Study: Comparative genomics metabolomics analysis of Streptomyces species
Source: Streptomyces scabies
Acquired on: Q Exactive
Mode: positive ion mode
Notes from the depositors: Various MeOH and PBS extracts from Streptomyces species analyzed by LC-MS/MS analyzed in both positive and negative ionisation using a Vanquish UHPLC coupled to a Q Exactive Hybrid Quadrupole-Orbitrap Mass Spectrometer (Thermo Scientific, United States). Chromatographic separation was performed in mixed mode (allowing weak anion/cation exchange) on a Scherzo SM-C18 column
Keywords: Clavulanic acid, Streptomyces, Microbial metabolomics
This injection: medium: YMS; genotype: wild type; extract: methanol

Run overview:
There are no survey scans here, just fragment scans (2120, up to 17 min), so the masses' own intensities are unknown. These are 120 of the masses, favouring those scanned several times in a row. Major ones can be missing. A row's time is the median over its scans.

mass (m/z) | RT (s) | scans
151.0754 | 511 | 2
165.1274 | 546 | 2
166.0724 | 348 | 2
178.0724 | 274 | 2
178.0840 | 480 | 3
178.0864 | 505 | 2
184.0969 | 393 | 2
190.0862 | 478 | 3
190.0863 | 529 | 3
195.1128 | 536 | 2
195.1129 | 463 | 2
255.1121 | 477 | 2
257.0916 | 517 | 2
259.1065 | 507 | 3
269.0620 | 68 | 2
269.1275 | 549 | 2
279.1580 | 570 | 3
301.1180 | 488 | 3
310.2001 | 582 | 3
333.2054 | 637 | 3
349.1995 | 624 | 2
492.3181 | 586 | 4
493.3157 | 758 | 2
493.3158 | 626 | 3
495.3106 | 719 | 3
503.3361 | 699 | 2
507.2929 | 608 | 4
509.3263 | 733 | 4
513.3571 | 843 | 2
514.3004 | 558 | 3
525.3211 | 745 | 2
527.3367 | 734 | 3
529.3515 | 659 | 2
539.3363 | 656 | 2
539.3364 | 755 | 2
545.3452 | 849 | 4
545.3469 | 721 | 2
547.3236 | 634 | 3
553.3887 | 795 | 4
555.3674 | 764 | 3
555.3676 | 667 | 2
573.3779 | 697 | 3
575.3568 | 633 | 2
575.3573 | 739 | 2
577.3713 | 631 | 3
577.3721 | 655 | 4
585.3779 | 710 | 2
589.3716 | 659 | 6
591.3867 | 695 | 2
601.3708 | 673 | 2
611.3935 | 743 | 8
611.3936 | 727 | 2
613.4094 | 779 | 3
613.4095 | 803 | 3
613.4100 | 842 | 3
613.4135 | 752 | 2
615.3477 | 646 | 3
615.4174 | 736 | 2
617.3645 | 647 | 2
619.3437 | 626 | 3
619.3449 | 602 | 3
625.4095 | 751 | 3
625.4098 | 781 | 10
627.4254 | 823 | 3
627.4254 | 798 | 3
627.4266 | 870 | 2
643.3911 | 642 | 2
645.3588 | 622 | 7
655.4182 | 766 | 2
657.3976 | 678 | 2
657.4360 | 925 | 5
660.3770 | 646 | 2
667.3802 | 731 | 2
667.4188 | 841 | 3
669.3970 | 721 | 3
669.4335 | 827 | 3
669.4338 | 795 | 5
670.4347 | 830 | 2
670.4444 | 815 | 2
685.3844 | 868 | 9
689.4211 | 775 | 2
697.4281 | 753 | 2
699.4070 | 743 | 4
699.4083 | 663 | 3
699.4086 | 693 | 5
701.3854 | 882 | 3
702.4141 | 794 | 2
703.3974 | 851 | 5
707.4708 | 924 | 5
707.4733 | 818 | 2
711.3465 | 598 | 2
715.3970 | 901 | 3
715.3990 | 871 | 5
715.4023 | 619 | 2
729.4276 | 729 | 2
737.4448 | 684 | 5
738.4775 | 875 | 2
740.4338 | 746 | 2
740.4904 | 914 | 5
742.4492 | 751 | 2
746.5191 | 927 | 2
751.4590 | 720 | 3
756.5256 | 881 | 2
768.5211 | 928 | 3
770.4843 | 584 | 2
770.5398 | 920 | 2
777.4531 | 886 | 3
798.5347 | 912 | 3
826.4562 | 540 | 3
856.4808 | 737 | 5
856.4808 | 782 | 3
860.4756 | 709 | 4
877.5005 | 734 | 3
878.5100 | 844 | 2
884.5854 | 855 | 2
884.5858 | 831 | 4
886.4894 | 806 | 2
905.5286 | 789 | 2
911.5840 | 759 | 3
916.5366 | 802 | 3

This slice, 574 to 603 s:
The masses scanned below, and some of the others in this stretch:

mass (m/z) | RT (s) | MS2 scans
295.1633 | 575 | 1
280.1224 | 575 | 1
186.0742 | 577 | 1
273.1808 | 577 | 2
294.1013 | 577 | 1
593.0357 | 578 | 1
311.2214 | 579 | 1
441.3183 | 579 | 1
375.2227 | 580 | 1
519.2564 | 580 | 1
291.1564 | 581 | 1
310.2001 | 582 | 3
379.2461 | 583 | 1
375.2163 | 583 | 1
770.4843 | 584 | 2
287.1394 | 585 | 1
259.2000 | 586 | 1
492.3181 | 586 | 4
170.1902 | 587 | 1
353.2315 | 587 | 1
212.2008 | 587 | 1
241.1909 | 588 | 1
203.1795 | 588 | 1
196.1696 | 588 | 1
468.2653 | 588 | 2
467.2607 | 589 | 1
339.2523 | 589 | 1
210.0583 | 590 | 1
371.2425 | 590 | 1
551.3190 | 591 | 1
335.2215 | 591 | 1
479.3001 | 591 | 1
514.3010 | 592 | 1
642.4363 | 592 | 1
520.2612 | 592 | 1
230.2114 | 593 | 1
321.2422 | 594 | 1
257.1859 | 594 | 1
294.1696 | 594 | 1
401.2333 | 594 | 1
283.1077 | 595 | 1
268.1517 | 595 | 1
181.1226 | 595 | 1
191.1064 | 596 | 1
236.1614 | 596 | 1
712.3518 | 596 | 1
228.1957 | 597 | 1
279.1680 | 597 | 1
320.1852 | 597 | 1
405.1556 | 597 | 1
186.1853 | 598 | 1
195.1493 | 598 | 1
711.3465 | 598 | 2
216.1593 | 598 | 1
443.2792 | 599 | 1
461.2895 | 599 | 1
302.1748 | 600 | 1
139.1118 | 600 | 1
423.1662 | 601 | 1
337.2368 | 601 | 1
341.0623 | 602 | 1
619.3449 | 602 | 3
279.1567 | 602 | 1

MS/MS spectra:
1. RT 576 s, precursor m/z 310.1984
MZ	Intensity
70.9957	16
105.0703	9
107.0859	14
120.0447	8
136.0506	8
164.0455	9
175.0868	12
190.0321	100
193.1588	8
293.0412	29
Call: By mass alone: 107.0859 C8H11+, 105.0703 C8H9+.

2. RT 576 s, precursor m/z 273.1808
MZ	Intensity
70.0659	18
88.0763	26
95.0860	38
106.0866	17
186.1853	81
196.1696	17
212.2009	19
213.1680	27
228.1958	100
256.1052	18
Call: By mass alone: 106.0866 C4H12NO2+, 95.0860 C7H11+, 88.0763 C4H10NO+.

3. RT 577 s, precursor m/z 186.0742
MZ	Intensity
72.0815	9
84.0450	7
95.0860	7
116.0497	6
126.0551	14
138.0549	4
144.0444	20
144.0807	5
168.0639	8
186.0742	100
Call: Mass differences fit H2O to 168.0639. By mass alone: 138.0549 C7H8NO2+.

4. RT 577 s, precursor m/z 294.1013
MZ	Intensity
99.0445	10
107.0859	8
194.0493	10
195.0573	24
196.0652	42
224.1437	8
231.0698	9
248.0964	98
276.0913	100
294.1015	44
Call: Ion C12H16N5O2S+, likely [M+H]+ of C12H15N5O2S; structure open.
Peak formulas, by exact mass: 294.1015 C12H16N5O2S+ precursor; 276.0913 C12H14N5OS+ loss of H2O; 248.0964 C11H14N5S+ loss of CH2O2; 231.0698 C11H11N4S+ loss of CH5NO2; 196.0652 C7H10N5S+ loss of C5H6O2; 195.0573 C7H9N5S+•; 194.0493 C7H8N5S+; 107.0859 C8H11+; 99.0445 C5H7O2+
Chance of each structure for C12H15N5O2S [M+H]+: CSc1nc(NCC=C(C)C(=O)O)c2ncn(C)c2n1 (in silico), p=15%; not listed, p=85%

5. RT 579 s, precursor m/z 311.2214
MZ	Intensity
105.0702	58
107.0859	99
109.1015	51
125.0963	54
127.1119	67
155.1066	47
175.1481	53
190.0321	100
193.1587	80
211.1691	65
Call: The ion is C18H31O4+.
Peak formulas, by exact mass: 211.1691 C13H23O2+; 193.1587 C13H21O+; 175.1481 C13H19+; 155.1066 C9H15O2+; 127.1119 C8H15O+; 125.0963 C8H13O+; 109.1015 C8H13+; 107.0859 C8H11+; 105.0702 C8H9+

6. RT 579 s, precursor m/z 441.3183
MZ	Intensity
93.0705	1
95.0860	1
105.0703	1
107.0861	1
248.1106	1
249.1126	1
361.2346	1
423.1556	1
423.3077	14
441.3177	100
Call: Formula candidates: C23H46NaO6+, score 0.47. Mass differences fit H2O to 423.3077. By mass alone: 107.0861 C8H11+.

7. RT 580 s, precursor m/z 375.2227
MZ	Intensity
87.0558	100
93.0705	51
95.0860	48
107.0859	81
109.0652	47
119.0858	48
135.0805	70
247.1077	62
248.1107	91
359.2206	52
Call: By mass alone: 135.0805 C9H11O+, 119.0858 C9H11+, 109.0652 C7H9O+, 107.0859 C8H11+, 95.0860 C7H11+, 93.0705 C7H9+, 87.0558 C3H7N2O+.

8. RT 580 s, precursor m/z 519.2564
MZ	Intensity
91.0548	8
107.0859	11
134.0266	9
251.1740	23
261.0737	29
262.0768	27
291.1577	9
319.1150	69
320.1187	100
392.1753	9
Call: Ion formula probably C26H40NaO9+.

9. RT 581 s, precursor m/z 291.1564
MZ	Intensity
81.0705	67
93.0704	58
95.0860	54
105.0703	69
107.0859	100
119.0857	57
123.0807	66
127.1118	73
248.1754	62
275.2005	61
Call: Ion C15H24NaO4+, likely [M+Na]+ of C15H24O4; structure open. A better scan would help confirm this.
Peak formulas, by exact mass: 127.1118 C8H15O+; 123.0807 C8H11O+; 119.0857 C9H11+; 107.0859 C8H11+; 105.0703 C8H9+; 95.0860 C7H11+; 93.0704 C7H9+; 81.0705 C6H9+

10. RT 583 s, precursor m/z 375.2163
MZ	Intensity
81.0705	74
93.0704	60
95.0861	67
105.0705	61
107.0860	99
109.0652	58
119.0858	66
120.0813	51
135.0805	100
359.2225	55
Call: By mass alone: 135.0805 C9H11O+, 120.0813 C8H10N+, 119.0858 C9H11+, 109.0652 C7H9O+, 107.0860 C8H11+, 105.0705 C8H9+, 95.0861 C7H11+, 93.0704 C7H9+, 81.0705 C6H9+.

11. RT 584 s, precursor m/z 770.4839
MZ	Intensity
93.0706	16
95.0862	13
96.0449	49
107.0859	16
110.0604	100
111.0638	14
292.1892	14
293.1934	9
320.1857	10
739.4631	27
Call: By mass alone: 110.0604 C6H8NO+, 107.0859 C8H11+, 96.0449 C5H6NO+, 95.0862 C7H11+.

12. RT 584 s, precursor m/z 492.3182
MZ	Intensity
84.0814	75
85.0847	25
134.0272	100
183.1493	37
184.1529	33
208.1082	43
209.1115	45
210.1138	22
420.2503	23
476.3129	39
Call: By mass alone: 84.0814 C5H10N+.

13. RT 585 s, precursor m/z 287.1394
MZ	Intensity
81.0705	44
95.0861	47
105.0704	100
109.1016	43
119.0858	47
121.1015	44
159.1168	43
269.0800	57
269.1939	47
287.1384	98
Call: Ion C16H19N2O3+, likely [M+H]+ of C16H18N2O3; structure open. A better scan would help confirm this.
Peak formulas, by exact mass: 287.1384 C16H19N2O3+ precursor; 159.1168 C12H15+; 121.1015 C9H13+; 119.0858 C9H11+; 109.1016 C8H13+; 105.0704 C8H9+; 95.0861 C7H11+; 81.0705 C6H9+

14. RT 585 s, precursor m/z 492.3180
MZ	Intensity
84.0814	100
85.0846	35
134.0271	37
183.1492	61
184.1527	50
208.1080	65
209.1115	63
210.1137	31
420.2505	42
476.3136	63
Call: By mass alone: 84.0814 C5H10N+.

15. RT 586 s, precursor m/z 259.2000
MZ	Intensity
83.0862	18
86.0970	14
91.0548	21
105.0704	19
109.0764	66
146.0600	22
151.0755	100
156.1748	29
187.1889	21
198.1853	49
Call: By mass alone: 156.1748 C10H22N+.

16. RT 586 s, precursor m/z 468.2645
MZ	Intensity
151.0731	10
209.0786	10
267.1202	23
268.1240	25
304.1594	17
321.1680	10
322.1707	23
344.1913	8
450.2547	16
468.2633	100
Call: Mass differences fit H2O to 450.2547.

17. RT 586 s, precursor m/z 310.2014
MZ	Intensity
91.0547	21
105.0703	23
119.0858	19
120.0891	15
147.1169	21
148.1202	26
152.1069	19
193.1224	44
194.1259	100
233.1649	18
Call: Ion formula probably C17H28NO4+. A better scan would help confirm this.
Peak formulas, by exact mass: 193.1224 C12H17O2+; 152.1069 C9H14NO+; 147.1169 C11H15+; 119.0858 C9H11+; 105.0703 C8H9+; 91.0547 C7H7+

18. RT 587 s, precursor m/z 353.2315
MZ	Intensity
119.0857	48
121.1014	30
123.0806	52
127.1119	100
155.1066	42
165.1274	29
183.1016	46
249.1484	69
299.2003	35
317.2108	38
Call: Ion C20H33O5+, likely [M+H]+ of C20H32O5; structure open.
Peak formulas, by exact mass: 317.2108 C20H29O3+ loss of 2 H2O; 299.2003 C20H27O2+ loss of 3 H2O; 249.1484 C15H21O3+; 183.1016 C10H15O3+; 165.1274 C11H17O+; 155.1066 C9H15O2+; 127.1119 C8H15O+; 123.0806 C8H11O+; 121.1014 C9H13+; 119.0857 C9H11+

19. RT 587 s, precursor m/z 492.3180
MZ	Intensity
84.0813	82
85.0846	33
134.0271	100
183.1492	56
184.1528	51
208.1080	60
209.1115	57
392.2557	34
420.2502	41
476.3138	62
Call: By mass alone: 84.0813 C5H10N+.

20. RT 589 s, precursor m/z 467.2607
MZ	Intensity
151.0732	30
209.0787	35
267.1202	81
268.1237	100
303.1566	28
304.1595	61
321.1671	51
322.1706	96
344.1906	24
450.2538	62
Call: Unassigned.

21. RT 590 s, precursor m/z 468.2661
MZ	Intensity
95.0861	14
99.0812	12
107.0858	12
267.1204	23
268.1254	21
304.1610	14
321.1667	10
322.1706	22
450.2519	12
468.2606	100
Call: By mass alone: 107.0858 C8H11+, 95.0861 C7H11+.

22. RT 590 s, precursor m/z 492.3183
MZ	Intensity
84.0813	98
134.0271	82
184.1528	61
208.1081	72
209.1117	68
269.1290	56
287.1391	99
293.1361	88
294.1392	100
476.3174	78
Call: By mass alone: 84.0813 C5H10N+.

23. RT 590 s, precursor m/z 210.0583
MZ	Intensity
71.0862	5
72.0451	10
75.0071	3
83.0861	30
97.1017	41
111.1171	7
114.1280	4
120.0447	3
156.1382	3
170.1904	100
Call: The ion is C10H12NO2S+. A better scan would help confirm this. Much of the strong signal is not assigned to this ion.

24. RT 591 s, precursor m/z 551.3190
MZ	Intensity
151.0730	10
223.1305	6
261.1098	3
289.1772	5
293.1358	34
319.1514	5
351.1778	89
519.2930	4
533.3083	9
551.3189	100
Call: Ion C28H48NaO9+, likely [M+Na]+ of C28H48O9; structure open.
Peak formulas, by exact mass: 551.3189 C28H48NaO9+ precursor; 533.3083 C28H46NaO8+ loss of H2O; 351.1778 C17H28NaO6+; 319.1514 C16H24NaO5+; 293.1358 C14H22NaO5+; 289.1772 C16H26NaO3+; 223.1305 C11H20NaO3+; 151.0730 C7H12NaO2+

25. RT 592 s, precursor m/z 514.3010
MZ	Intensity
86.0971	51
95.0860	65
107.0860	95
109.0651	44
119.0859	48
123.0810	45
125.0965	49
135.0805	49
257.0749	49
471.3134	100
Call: By mass alone: 135.0805 C9H11O+, 125.0965 C8H13O+, 123.0810 C8H11O+, 119.0859 C9H11+, 109.0651 C7H9O+, 107.0860 C8H11+, 95.0860 C7H11+.

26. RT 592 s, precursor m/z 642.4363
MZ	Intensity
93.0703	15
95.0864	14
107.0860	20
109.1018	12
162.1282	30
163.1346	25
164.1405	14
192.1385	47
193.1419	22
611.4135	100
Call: By mass alone: 162.1282 C11H16N+, 109.1018 C8H13+, 107.0860 C8H11+, 93.0703 C7H9+.

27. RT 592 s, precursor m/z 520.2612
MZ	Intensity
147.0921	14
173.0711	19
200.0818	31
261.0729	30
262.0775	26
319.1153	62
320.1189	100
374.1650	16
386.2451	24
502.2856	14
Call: By mass alone: 147.0921 C9H11N2+.

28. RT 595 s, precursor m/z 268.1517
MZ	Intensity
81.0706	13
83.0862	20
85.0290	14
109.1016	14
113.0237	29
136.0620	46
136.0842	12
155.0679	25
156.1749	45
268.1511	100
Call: Ion C12H23NNaO4+, likely [M+Na]+ of C12H23NO4; structure open. Class: Carboxylic acids and derivatives. Another ion of the same compound would help confirm this.
Peak formulas, by exact mass: 268.1511 C12H23NNaO4+ precursor; 156.1749 C10H22N+; 155.0679 C6H12NaO3+; 113.0237 C5H5O3+; 109.1016 C8H13+; 85.0290 C4H5O2+; 83.0862 C6H11+; 81.0706 C6H9+

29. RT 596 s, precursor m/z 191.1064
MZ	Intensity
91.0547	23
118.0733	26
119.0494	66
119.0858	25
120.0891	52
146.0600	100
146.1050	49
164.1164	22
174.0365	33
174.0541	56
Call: Ion formula probably C12H15O2+. Much of the strong signal is not assigned to this ion.

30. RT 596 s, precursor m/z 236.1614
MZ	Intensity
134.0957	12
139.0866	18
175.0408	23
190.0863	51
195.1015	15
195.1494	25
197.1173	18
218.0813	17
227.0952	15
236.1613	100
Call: No annotation.

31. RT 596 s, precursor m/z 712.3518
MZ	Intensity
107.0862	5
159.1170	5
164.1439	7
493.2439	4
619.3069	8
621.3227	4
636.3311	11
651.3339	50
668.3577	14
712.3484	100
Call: By mass alone: 164.1439 C11H18N+, 159.1170 C12H15+, 107.0862 C8H11+.

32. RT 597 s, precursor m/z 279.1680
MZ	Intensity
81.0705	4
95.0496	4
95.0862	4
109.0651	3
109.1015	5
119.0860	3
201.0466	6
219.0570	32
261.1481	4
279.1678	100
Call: The ion is C13H24N2NaO3+. Another ion of the same compound would help confirm this.

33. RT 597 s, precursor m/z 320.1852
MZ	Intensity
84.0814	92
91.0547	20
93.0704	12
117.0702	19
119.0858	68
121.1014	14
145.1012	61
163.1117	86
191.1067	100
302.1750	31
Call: [M+H]+ of C18H25NO4; a weak lead is Coronatine, CCC1C=C(C(=O)NC2(C(=O)O)CC2CC)C2CCC(=O)C2C1 or something close to it.
Peak formulas, by exact mass: 302.1750 C18H24NO3+ loss of H2O; 191.1067 C12H15O2+; 163.1117 C11H15O+; 145.1012 C11H13+; 121.1014 C9H13+; 119.0858 C9H11+; 117.0702 C9H9+; 93.0704 C7H9+; 91.0547 C7H7+; 84.0814 C5H10N+
Chance of each structure for C18H25NO4 [M+H]+: Coronatine, CCC1C=C(C(=O)NC2(C(=O)O)CC2CC)C2CCC(=O)C2C1, p=34%; CCC1C=C(C(=O)N2C(=O)OCC2C(C)C)C2CCC(=O)C2C1, p=5%; not listed, p=61%

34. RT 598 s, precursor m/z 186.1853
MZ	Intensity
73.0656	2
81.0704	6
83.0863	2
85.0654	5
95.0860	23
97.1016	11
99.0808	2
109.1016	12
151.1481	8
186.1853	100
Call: The ion is C11H24NO+.
Peak formulas, by exact mass: 186.1853 C11H24NO+ precursor; 151.1481 C11H19+ loss of H2O + NH3; 109.1016 C8H13+; 99.0808 C6H11O+ loss of C5H13N; 97.1016 C7H13+ loss of C4H11NO; 95.0860 C7H11+; 85.0654 C5H9O+; 83.0863 C6H11+; 81.0704 C6H9+; 73.0656 C4H9O+

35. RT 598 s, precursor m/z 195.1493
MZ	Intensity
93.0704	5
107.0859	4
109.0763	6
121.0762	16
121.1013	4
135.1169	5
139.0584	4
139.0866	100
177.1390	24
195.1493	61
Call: The ion is C11H19N2O+. Class: Diazines.
Peak formulas, by exact mass: 195.1493 C11H19N2O+ precursor; 177.1390 C11H17N2+ loss of H2O; 139.0866 C7H11N2O+ loss of C4H8; 135.1169 C10H15+ loss of CH4N2O; 121.1013 C9H13+ loss of C2H6N2O; 121.0762 C7H9N2+ loss of C4H10O; 109.0763 C6H9N2+ loss of C5H10O; 93.0704 C7H9+

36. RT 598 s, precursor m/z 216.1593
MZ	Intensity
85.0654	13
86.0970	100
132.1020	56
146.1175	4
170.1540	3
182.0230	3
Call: Ion C11H22NO3+, likely [M+H]+ of C11H21NO3; structure open. Class: Carboxylic acids and derivatives.
Peak formulas, by exact mass: 146.1175 C7H16NO2+ loss of C4H6O; 132.1020 C6H14NO2+ loss of C5H8O; 86.0970 C5H12N+; 85.0654 C5H9O+
Chance of each structure for C11H21NO3 [M+H]+: 4-methyl-2-(3-methylbutanoylamino)pentanoic acid, CC(C)CC(=O)NC(CC(C)C)C(=O)O (in silico), p=5%; 4-methyl-2-(2-methylbutanoylamino)pentanoic acid, CCC(C)C(=O)NC(CC(C)C)C(=O)O, p=5%; not listed, p=90%

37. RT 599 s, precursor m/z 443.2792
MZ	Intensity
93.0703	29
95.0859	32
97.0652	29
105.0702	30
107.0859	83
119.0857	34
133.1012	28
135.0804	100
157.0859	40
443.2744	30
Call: The ion is C27H39O5+.
Peak formulas, by exact mass: 157.0859 C8H13O3+; 135.0804 C9H11O+; 133.1012 C10H13+; 119.0857 C9H11+; 107.0859 C8H11+; 105.0702 C8H9+; 97.0652 C6H9O+; 95.0859 C7H11+; 93.0703 C7H9+

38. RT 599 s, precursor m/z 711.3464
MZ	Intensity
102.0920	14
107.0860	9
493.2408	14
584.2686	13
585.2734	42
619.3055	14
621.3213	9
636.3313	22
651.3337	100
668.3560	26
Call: By mass alone: 107.0860 C8H11+, 102.0920 C5H12NO+.

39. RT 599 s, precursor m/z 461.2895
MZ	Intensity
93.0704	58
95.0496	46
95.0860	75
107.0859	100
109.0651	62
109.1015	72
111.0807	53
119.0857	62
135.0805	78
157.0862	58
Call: The ion is C27H41O6+.
Peak formulas, by exact mass: 157.0862 C8H13O3+; 135.0805 C9H11O+; 119.0857 C9H11+; 111.0807 C7H11O+; 109.1015 C8H13+; 109.0651 C7H9O+; 107.0859 C8H11+; 95.0860 C7H11+; 95.0496 C6H7O+; 93.0704 C7H9+

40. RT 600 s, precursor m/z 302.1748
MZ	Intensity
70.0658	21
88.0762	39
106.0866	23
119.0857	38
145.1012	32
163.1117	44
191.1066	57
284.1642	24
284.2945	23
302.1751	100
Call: Appears at about the same time as scan 33, and together they fit one molecule, C18H25NO4, as [M+H]+ there and [M+H-H2O]+ here. That would make the ion C18H24NO3+.
Peak formulas, by exact mass: 302.1751 C18H24NO3+ precursor; 284.1642 C18H22NO2+ loss of H2O; 191.1066 C12H15O2+; 163.1117 C11H15O+; 145.1012 C11H13+; 119.0857 C9H11+

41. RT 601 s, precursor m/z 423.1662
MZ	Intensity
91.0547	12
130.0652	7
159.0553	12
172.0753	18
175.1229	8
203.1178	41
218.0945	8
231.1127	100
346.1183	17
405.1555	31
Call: Ion C22H23N4O5+, likely [M+H]+ of C22H22N4O5; structure open. Class: Carboxylic acids and derivatives.
Peak formulas, by exact mass: 405.1555 C22H21N4O4+ loss of H2O; 346.1183 C20H16N3O3+ loss of C2H7NO2; 231.1127 C13H15N2O2+; 203.1178 C12H15N2O+; 175.1229 C11H15N2+; 172.0753 C11H10NO+; 159.0553 C9H7N2O+; 130.0652 C9H8N+; 91.0547 C7H7+
Chance of each structure for C22H22N4O5 [M+H]+: Thaxtomin B, CN1C(=O)C(O)(Cc2ccccc2)N(C)C(=O)C1Cc1c[nH]c2cccc([N+](=O)[O-])c12, p=14%; not listed, p=86%

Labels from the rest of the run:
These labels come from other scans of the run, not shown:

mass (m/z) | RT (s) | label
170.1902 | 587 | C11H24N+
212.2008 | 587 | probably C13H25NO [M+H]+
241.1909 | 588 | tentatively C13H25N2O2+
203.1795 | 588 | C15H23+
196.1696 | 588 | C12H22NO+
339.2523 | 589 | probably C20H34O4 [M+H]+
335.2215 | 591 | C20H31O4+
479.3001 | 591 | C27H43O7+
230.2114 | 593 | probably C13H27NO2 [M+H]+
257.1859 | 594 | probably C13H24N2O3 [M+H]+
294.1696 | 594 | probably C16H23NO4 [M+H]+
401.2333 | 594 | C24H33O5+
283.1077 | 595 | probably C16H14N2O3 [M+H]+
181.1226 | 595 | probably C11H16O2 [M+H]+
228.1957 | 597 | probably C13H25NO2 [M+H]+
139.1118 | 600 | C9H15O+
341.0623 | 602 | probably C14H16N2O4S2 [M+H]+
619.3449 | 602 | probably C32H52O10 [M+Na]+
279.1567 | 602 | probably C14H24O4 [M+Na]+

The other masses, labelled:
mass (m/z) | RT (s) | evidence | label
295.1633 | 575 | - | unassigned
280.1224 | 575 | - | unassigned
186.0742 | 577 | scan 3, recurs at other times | unassigned (perhaps background, or a peak's tail)
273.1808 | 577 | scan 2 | unassigned
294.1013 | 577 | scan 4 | probably C12H15N5O2S [M+H]+
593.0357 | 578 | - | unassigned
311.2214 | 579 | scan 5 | C18H31O4+
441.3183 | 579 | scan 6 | unassigned
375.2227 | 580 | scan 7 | unassigned
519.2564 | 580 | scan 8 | tentatively C26H40NaO9+
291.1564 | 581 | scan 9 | probably C15H24O4 [M+Na]+
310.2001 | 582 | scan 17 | tentatively C17H28NO4+
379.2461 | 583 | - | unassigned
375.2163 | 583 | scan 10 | unassigned
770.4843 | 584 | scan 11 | unassigned
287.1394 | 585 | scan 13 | probably C16H18N2O3 [M+H]+
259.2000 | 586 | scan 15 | unassigned
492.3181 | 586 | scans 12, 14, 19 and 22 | unassigned
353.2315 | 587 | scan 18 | probably C20H32O5 [M+H]+
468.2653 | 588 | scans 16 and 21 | unassigned
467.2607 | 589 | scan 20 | unassigned
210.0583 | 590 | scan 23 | probably C10H12NO2S+ (the spectrum may be mixed)
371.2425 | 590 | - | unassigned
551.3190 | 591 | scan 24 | probably C28H48O9 [M+Na]+
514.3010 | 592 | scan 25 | unassigned
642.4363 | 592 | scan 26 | unassigned
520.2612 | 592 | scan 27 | unassigned
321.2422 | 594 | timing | probably [M+H-H2O]+ of the molecule that gives 339.2523 (C20H34O4)
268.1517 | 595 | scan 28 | probably C12H23NO4 [M+Na]+
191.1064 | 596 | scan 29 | tentatively C12H15O2+ (the spectrum may be mixed)
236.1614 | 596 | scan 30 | unassigned
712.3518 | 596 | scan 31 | unassigned
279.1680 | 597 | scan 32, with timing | probably [M+Na]+ of the molecule that gives 257.1859 (C13H24N2O3)
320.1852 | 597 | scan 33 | tentatively Coronatine or an isomer, C18H25NO4 [M+H]+
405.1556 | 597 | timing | probably [M+H-H2O]+ of the molecule that gives 423.1662 (C22H22N4O5)
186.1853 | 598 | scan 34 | C11H24NO+
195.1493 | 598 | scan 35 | C11H19N2O+
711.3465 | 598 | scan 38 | unassigned
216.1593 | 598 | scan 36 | probably C11H21NO3 [M+H]+
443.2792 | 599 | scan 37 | C27H39O5+
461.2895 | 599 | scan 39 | C27H41O6+
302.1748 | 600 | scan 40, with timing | probably [M+H-H2O]+ of the molecule that gives 320.1852 (tentatively Coronatine or an isomer)
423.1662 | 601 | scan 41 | probably C22H22N4O5 [M+H]+
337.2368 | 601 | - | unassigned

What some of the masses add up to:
- At 589 s, 2 masses probably come from one molecule, C20H34O4: 339.2523 [M+H]+ and 321.2422 [M+H-H2O]+.
- At 594 s, 2 masses probably come from one molecule, C13H24N2O3: 257.1859 [M+H]+ and 279.1680 [M+Na]+.
- At 597 s, 2 masses probably come from one molecule, tentatively Coronatine or an isomer (C18H25NO4): 320.1852 [M+H]+ and 302.1748 [M+H-H2O]+.
- At 601 s, 2 masses probably come from one molecule, C22H22N4O5: 423.1662 [M+H]+ and 405.1556 [M+H-H2O]+.